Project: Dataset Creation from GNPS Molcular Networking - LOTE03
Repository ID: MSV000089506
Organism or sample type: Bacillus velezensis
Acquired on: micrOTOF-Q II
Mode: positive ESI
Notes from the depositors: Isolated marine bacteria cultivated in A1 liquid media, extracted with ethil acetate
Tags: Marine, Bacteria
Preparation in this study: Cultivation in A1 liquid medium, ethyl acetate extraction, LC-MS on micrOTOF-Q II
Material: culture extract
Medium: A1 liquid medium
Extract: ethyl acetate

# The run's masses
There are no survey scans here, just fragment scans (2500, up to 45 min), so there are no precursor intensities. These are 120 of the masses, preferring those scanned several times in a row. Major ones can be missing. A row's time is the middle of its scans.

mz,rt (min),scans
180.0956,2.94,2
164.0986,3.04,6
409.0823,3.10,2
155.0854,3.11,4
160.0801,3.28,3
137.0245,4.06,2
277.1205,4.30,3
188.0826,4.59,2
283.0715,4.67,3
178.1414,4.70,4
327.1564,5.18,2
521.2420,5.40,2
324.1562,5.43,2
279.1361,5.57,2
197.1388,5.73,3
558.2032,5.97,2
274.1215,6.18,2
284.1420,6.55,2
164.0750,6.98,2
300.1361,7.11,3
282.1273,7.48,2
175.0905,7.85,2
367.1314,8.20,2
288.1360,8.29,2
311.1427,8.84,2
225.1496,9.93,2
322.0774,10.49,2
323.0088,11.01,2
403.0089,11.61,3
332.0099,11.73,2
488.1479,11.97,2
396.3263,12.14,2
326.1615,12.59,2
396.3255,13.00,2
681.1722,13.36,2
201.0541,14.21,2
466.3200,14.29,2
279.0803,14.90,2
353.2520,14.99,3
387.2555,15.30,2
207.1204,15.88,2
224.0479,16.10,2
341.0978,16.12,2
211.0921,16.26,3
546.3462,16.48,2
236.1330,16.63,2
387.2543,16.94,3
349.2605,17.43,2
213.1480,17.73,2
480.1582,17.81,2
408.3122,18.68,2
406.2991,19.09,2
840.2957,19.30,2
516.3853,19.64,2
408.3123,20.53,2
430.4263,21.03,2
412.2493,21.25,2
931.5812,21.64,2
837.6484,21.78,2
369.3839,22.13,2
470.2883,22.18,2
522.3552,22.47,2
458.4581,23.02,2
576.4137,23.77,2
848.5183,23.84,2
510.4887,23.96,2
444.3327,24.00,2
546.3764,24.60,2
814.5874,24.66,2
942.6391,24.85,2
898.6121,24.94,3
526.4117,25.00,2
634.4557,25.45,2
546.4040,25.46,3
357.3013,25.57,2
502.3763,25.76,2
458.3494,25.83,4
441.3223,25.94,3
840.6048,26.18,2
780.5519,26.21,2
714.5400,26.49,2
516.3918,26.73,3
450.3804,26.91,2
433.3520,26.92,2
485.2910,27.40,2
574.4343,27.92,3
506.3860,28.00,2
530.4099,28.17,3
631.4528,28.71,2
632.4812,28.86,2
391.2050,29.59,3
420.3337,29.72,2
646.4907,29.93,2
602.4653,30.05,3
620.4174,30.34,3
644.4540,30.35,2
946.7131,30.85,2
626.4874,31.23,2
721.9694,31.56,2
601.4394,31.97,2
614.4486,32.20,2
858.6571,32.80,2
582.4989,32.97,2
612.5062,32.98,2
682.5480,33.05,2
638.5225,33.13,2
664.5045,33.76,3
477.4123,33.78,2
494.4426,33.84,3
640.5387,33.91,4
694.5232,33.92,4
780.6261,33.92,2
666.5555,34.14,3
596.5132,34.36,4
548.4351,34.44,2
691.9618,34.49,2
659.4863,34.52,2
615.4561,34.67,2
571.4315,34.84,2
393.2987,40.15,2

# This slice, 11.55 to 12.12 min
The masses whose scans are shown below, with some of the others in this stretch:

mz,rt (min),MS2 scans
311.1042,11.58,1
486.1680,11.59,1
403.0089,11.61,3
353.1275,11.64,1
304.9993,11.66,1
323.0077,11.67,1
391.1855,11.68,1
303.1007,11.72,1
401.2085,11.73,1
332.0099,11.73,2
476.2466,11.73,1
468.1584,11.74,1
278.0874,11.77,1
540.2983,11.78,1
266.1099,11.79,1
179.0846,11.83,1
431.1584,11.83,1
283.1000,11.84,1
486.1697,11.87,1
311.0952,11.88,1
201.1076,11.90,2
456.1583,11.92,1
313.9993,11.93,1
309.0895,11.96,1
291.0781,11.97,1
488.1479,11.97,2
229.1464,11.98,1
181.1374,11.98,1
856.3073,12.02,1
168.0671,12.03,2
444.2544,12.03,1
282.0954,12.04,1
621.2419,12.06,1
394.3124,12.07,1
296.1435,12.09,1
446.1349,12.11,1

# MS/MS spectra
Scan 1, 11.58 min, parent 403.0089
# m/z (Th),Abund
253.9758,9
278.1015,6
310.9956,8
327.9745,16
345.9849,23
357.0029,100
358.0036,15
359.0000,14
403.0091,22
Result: Neutral losses: CH2O2 to 357.0029, C2H5NO2 to 327.9745. No confident formula. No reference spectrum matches.

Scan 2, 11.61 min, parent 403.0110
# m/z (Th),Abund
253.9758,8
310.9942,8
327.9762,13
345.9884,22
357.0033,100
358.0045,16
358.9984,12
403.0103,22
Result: Neutral losses: CH2O2 to 357.0033, C2H5NO2 to 327.9762. No confident formula. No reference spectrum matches.

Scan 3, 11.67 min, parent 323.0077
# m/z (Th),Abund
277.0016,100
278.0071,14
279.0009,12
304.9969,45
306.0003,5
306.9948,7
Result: Neutral losses: H2O to 304.9969, CH2O2 to 277.0016. No confident formula. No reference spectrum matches.

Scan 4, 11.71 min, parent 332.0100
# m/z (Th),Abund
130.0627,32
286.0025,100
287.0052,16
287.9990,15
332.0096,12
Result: Level 4: C8H11FNO10S+.

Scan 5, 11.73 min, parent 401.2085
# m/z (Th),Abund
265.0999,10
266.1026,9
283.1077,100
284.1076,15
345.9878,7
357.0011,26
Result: Formula candidates: C22H29N2O5+, score 0.20. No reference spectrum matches.

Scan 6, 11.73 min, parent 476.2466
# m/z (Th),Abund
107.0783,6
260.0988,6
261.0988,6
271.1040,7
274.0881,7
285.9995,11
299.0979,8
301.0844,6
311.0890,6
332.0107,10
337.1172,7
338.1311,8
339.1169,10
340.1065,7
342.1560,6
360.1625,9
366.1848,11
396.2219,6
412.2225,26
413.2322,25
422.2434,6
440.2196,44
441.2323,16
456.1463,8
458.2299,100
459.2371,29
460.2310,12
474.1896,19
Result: No confident formula. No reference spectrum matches.

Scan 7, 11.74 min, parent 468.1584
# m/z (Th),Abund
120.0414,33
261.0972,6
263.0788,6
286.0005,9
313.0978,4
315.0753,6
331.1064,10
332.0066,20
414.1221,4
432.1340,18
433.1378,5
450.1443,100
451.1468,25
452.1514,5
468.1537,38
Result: Neutral losses: H2O to 450.1443, 2 H2O to 432.1340. Formula candidates: C24H23FN3O6+, score 0.20. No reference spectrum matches.

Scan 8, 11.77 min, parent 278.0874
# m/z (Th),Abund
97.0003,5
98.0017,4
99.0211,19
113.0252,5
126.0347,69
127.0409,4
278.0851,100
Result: No confident formula. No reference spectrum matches.

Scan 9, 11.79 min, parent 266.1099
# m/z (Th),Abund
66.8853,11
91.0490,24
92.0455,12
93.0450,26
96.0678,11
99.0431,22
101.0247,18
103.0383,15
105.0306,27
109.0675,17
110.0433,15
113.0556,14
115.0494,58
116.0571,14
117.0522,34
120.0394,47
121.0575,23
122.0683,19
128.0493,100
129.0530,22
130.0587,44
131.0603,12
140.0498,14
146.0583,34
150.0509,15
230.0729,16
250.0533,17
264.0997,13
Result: By mass alone: 115.0494 C4H7N2O2+, 103.0383 C4H7O3+. No confident formula. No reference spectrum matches.

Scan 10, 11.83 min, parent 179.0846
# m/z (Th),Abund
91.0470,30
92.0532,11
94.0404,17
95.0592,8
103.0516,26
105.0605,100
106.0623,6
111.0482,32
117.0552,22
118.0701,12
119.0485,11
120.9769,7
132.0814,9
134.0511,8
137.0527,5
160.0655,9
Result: No confident formula. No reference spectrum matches.

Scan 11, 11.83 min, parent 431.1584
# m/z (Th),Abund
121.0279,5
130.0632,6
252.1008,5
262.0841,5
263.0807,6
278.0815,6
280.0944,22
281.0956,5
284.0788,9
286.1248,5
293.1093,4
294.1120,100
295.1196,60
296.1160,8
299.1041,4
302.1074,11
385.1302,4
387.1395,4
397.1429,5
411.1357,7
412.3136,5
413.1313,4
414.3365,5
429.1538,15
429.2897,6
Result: Formula candidates: C20H23N4O7+, score 0.09. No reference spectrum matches.

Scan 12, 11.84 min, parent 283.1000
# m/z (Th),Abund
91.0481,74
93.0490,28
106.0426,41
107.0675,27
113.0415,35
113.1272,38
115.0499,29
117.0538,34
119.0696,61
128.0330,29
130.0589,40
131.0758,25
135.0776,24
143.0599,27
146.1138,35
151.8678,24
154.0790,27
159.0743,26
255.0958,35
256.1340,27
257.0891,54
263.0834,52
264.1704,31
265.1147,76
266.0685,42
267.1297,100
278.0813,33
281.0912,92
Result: Neutral losses: C6H8O6 to 107.0675. By mass alone: 119.0696 C5H11O3+, 117.0538 C5H9O3+, 115.0499 C4H7N2O2+. No confident formula. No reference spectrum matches.

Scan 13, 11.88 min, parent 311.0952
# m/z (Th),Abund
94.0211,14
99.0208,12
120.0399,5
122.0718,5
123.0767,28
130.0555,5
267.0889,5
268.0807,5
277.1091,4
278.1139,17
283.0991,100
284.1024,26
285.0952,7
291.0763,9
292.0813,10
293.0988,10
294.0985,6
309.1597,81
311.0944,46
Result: Neutral losses: CO to 283.0991. Ion formula probably C16H15N4OS+. This scan alone may not settle the call.

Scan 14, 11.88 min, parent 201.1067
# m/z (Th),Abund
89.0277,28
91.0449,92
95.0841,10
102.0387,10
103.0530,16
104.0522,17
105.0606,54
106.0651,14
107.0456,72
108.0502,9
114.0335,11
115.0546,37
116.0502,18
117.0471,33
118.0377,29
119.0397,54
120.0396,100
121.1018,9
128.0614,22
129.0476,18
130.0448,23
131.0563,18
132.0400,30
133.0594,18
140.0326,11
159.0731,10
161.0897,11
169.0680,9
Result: By mass alone: 121.1018 C9H13+. No confident formula. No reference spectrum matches.

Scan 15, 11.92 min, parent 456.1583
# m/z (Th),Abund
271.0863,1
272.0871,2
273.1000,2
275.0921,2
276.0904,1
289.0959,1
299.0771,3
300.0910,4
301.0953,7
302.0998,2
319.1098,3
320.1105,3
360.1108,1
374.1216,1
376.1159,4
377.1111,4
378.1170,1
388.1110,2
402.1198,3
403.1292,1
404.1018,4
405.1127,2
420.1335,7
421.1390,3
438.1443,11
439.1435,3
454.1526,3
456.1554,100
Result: Neutral losses: H2O to 438.1443, 2 H2O to 420.1335. No confident formula. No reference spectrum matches.

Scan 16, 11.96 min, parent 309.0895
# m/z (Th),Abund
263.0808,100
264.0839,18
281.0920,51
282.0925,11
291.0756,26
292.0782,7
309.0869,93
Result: Neutral losses: CO to 281.0920. Assigned product ions: 291.0756 C17H11N2O3+, 281.0920 C16H13N2O3+, 263.0808 C16H11N2O2+. Likely Flazin, O=C(O)c1cc2c([nH]c3ccccc32)c(-c2ccc(CO)o2)n1 (C17H12N2O4, [M+H]+). Confidence 0.74.
Ranked candidates for C17H12N2O4 [M+H]+:
Flazin, O=C(O)c1cc2c([nH]c3ccccc32)c(-c2ccc(CO)o2)n1 0.74
other 0.26

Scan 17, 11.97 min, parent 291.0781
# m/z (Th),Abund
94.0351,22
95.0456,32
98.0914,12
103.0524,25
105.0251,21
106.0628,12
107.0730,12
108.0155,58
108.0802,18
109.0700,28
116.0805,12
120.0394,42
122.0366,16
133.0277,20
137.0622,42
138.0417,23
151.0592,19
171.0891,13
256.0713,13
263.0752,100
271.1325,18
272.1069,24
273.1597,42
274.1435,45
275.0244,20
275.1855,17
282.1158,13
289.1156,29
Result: Ion formula C17H11N2O3+; adduct and structure open. This ion alone may not settle the call. Much of the strong signal is not assigned to this ion.

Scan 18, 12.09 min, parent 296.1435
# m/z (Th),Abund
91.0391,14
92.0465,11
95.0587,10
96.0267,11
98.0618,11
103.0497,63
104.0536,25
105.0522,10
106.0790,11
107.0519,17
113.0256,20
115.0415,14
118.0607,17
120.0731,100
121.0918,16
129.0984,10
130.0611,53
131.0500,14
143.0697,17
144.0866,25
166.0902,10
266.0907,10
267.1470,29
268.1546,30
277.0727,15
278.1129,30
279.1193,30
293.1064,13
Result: By mass alone: 103.0497 C3H7N2O2+, 91.0391 C3H7O3+. No confident formula. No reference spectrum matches.

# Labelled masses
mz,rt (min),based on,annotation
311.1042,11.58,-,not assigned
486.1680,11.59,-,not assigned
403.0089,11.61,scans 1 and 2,not assigned
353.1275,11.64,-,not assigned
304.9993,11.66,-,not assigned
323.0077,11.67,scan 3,not assigned
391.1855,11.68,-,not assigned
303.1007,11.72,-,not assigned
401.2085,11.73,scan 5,not assigned
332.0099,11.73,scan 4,C8H11FNO10S+
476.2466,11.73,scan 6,not assigned
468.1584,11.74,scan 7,not assigned
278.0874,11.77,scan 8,not assigned
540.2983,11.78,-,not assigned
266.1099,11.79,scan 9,not assigned
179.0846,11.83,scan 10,not assigned
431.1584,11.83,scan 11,not assigned
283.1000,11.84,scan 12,not assigned
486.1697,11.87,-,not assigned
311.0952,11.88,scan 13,tentatively C16H15N4OS+
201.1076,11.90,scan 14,not assigned
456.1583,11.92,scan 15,not assigned
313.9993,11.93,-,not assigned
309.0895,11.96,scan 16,"likely Flazin, C17H12N2O4 [M+H]+"
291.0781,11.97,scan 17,probably C17H11N2O3+ (the spectrum may be mixed)
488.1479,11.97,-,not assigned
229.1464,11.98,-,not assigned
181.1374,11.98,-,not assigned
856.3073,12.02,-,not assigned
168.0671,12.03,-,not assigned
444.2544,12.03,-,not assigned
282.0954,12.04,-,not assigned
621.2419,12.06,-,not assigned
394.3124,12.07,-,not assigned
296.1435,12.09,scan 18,not assigned
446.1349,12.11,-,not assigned